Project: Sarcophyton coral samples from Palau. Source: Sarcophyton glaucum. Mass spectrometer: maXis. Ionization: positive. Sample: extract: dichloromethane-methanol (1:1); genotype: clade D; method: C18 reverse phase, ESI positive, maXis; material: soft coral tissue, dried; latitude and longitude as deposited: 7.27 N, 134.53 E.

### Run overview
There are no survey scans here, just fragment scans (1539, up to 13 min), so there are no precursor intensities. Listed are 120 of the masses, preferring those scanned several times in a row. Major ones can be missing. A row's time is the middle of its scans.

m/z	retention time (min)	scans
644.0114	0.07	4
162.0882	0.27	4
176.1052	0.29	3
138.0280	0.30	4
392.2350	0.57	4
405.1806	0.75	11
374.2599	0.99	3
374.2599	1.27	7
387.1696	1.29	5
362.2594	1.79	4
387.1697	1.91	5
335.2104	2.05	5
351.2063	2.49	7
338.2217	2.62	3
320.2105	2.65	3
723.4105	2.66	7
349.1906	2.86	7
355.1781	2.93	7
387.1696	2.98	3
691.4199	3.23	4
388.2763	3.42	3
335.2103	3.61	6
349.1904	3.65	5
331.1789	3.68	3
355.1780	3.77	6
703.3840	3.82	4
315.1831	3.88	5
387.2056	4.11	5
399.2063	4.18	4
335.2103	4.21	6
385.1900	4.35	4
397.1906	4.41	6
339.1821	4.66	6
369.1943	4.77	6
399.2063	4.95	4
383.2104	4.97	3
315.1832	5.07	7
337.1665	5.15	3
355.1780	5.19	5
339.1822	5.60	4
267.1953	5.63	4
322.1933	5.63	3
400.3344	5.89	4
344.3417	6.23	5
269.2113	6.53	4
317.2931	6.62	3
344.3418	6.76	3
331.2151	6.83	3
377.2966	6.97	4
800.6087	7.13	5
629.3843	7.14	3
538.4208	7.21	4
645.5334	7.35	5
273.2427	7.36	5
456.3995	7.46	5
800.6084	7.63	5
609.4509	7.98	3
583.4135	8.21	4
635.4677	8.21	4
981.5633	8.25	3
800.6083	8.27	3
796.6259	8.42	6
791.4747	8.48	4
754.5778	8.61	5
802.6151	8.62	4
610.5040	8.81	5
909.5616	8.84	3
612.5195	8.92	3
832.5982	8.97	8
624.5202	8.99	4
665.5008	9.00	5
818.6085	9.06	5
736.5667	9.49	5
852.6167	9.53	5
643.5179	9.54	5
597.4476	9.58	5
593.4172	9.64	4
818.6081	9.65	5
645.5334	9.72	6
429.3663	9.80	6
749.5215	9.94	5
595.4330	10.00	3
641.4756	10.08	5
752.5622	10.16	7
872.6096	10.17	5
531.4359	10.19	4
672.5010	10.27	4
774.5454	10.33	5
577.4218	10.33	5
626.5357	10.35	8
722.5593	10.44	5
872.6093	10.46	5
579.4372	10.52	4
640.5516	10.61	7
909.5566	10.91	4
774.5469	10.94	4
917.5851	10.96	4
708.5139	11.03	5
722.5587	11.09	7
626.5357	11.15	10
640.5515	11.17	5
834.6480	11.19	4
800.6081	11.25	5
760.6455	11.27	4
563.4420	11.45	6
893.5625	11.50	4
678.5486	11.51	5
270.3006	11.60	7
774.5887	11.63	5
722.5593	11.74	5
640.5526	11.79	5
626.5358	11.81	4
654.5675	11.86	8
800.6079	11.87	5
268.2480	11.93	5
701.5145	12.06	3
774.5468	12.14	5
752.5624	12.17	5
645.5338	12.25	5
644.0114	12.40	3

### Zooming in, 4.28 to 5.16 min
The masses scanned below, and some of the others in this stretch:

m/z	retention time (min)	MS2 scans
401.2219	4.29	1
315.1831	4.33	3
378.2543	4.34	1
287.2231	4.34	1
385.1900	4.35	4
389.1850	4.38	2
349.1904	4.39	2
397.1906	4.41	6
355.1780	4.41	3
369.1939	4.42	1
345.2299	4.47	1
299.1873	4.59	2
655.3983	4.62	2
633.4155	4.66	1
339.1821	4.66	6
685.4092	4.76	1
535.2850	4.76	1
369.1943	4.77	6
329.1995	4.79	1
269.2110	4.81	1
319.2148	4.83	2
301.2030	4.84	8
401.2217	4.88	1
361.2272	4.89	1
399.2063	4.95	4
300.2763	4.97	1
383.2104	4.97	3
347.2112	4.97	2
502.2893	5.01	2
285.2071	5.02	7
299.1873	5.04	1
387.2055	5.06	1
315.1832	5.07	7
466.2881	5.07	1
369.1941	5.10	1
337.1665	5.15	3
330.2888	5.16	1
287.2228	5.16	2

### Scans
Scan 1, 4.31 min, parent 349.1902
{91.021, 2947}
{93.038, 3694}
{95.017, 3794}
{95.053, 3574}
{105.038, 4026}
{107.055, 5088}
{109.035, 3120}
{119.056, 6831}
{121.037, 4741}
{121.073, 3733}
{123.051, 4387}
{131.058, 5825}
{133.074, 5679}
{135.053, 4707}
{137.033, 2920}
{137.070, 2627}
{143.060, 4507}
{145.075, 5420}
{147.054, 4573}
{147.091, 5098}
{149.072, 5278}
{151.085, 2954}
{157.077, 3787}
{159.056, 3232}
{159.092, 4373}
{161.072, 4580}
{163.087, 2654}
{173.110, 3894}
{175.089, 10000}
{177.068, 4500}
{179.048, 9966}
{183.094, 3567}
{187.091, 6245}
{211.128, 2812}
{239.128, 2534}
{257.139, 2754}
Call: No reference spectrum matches. No formula scored well.

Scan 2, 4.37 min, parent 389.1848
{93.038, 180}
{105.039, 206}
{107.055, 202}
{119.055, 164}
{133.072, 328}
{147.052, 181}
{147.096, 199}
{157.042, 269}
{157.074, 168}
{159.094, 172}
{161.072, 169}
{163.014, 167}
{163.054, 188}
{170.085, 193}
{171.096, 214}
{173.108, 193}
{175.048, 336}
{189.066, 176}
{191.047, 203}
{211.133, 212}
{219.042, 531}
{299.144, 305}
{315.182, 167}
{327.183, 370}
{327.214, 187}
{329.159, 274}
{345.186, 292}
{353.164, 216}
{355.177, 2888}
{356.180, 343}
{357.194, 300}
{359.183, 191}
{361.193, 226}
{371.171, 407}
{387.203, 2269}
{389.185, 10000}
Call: Tentative composition C24H25N2O3+. A better scan would help confirm this.

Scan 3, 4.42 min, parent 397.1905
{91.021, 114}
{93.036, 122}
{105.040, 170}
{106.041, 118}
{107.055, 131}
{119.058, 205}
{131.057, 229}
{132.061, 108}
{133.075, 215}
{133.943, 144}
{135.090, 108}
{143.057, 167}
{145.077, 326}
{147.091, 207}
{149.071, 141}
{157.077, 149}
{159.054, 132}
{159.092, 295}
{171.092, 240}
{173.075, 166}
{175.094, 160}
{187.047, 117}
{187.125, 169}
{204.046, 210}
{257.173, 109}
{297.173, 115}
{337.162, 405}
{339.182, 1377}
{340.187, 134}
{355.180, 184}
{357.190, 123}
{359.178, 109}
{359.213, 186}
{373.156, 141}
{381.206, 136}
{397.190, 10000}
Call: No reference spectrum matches. No formula scored well. Losses from the precursor: C2H2O to 355.180.

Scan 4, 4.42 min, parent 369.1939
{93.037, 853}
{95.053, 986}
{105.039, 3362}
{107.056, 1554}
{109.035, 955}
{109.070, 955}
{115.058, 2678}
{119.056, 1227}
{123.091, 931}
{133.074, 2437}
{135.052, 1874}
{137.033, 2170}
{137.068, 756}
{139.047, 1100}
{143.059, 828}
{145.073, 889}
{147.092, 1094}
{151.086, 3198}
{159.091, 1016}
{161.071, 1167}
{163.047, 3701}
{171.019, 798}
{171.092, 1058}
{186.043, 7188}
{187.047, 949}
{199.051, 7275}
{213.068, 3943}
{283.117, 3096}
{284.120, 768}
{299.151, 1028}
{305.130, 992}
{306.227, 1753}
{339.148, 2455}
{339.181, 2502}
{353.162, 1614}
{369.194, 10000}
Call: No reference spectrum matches. No formula scored well. Fragments with one fitting formula: 171.092 C11H11N2+.

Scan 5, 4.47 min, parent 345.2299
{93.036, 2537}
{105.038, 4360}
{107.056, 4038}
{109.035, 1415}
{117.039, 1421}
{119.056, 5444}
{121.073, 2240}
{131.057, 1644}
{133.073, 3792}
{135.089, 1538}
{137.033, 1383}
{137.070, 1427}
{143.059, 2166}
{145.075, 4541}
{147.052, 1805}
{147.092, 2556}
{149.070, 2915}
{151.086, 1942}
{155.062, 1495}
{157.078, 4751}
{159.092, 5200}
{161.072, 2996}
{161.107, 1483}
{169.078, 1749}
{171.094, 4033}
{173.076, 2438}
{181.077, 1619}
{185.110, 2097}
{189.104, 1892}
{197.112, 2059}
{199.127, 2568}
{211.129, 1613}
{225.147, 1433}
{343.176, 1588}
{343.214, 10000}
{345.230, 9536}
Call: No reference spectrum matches. No formula scored well. Fragments with one fitting formula: 161.107 C10H13N2+.

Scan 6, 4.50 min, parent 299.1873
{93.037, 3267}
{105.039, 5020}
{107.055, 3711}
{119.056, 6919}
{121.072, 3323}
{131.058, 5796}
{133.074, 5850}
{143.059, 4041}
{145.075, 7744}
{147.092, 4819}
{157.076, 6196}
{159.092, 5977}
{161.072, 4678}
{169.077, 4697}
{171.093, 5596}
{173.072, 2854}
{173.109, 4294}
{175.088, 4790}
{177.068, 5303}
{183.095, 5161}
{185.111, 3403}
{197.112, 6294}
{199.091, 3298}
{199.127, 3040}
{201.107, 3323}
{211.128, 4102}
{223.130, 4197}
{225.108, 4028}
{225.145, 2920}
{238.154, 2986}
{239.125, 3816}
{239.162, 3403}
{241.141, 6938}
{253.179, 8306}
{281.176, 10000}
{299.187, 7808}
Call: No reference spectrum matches. No formula scored well. Losses from the precursor: H2O to 281.176. Fragments with one fitting formula: 157.076 C10H9N2+.

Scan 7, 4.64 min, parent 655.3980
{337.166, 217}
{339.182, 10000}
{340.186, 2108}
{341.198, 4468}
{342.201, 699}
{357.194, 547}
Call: Tentative composition C40H56NaO6+.

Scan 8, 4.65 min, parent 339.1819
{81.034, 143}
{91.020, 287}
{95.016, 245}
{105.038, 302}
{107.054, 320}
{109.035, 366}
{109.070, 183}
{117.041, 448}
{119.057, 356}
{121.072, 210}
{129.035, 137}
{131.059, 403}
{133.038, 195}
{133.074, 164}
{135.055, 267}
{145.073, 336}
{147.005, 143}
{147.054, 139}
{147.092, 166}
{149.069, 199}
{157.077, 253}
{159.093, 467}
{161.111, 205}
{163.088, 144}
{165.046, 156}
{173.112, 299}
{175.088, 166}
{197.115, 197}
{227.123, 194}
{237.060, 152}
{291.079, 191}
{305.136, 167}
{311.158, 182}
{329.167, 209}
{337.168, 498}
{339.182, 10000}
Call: Tentative composition C19H23N4O2+. A better scan would help confirm this.

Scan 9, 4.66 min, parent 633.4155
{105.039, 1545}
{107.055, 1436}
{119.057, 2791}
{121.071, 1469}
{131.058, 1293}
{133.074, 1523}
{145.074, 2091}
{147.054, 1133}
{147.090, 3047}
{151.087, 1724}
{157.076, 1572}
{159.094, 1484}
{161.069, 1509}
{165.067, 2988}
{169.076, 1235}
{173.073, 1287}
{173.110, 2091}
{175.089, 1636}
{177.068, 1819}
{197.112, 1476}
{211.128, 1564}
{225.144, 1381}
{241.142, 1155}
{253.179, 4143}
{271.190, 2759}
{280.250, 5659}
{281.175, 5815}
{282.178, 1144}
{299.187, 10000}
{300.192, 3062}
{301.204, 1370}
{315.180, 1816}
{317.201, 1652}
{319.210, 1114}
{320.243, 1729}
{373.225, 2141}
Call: Tentative composition C40H57O6+. This ion alone may not settle the call. Much of the strong signal is not assigned to this ion.

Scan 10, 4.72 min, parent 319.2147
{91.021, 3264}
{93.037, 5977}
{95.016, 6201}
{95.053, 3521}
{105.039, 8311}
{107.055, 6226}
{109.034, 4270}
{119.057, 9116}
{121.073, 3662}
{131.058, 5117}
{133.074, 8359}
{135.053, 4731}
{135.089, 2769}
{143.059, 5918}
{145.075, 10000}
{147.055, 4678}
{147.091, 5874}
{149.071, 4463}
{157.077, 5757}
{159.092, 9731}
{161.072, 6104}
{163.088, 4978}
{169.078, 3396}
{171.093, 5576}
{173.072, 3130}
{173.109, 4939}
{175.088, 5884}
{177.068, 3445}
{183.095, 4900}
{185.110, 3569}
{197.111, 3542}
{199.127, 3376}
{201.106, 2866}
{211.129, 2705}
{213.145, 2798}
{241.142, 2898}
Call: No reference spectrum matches. No formula scored well.

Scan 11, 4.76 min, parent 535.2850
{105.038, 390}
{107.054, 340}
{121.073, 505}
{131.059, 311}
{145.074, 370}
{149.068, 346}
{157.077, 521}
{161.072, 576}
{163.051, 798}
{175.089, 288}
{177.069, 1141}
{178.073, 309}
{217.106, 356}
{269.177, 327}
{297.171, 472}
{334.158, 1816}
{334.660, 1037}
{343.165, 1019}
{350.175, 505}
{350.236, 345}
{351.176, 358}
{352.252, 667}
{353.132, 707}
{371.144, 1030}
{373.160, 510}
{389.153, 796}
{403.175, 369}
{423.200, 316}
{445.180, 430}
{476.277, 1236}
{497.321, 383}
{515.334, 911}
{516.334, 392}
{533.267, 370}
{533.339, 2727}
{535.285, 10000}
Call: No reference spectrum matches. No formula scored well. Fragments with one fitting formula: 157.077 C10H9N2+.

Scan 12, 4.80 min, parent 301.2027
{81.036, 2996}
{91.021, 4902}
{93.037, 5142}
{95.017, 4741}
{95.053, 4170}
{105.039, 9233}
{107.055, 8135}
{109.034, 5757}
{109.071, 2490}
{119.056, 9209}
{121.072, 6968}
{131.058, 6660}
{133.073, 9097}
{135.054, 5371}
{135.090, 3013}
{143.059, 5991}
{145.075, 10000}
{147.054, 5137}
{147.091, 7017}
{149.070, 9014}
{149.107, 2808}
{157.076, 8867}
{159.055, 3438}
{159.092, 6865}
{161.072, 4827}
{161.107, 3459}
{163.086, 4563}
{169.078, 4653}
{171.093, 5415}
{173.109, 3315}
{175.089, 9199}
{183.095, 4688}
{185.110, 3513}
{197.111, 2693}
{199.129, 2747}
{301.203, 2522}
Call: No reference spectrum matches. No formula scored well. Fragments with one fitting formula: 161.107 C10H13N2+, 157.076 C10H9N2+, 149.107 C9H13N2+.

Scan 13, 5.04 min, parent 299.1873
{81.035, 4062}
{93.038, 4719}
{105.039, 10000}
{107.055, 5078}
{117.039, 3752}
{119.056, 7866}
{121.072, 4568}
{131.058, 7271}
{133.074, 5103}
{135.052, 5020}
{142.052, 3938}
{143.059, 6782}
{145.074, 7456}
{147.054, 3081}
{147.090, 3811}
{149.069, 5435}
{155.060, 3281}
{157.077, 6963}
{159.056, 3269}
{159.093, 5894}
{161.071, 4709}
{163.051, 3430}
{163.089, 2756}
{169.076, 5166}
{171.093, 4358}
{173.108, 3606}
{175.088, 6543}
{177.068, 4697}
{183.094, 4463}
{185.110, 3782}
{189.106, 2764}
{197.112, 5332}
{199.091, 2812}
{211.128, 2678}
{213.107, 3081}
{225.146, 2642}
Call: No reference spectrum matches. No formula scored well. Fragments with one fitting formula: 173.108 C11H13N2+, 157.077 C10H9N2+.

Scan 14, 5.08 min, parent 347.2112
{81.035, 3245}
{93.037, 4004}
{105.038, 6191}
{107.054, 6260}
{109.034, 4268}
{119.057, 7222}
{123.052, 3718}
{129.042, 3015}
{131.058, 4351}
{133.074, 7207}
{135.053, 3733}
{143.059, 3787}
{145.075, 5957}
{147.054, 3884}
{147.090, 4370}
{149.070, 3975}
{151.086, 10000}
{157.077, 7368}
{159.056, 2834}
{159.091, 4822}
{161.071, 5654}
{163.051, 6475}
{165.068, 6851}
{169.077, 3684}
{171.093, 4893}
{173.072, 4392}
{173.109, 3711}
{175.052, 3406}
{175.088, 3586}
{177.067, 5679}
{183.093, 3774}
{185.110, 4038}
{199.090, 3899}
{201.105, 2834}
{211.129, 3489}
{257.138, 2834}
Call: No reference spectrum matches. No formula scored well. Fragments with one fitting formula: 157.077 C10H9N2+.

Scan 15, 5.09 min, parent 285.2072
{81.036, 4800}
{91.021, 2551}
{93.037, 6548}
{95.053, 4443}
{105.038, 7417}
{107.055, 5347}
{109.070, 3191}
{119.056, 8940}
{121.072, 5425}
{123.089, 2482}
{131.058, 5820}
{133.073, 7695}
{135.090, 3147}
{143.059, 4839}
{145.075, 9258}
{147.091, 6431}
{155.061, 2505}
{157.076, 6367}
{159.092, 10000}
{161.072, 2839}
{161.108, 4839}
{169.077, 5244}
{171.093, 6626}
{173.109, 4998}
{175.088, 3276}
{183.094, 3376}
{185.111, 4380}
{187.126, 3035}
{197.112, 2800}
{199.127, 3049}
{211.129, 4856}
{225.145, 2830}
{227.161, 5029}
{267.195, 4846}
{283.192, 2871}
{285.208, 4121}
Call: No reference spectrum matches. No formula scored well. Fragments with one fitting formula: 169.077 C11H9N2+, 157.076 C10H9N2+, 155.061 C10H7N2+.

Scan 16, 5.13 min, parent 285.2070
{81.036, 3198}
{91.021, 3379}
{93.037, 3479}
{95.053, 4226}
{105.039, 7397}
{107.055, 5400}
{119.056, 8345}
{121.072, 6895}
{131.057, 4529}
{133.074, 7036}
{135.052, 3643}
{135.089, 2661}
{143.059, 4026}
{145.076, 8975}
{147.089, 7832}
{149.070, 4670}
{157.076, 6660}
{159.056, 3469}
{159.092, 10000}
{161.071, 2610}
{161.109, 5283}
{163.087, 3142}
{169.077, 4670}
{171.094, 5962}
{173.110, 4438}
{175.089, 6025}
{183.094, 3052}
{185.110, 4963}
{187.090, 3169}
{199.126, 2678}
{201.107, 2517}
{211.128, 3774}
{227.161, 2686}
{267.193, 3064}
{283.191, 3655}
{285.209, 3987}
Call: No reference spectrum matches. No formula scored well. Fragments with one fitting formula: 157.076 C10H9N2+, 145.076 C9H9N2+.

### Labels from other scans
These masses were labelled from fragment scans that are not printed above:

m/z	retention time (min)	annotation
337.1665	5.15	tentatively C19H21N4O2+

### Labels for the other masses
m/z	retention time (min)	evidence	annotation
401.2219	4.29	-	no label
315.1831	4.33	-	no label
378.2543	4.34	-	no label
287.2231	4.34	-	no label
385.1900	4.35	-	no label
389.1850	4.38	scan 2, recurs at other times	tentatively C24H25N2O3+ (perhaps background, or a peak's tail)
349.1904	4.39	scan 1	no label
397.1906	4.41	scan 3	no label
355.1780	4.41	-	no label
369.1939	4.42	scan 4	no label
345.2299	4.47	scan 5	no label
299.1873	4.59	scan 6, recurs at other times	no label (perhaps background, or a peak's tail)
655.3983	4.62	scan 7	tentatively C40H56NaO6+
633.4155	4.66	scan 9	tentatively C40H57O6+ (the spectrum may be mixed)
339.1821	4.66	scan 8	tentatively C19H23N4O2+
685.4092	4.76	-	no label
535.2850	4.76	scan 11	no label
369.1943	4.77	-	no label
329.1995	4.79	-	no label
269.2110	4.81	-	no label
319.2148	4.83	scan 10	no label
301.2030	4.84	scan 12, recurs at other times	no label (perhaps background, or a peak's tail)
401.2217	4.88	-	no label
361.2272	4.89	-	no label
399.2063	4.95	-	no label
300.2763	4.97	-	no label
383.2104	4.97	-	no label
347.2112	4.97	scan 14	no label
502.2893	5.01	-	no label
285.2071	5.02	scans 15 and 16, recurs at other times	no label (perhaps background, or a peak's tail)
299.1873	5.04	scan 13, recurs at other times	no label (perhaps background, or a peak's tail)
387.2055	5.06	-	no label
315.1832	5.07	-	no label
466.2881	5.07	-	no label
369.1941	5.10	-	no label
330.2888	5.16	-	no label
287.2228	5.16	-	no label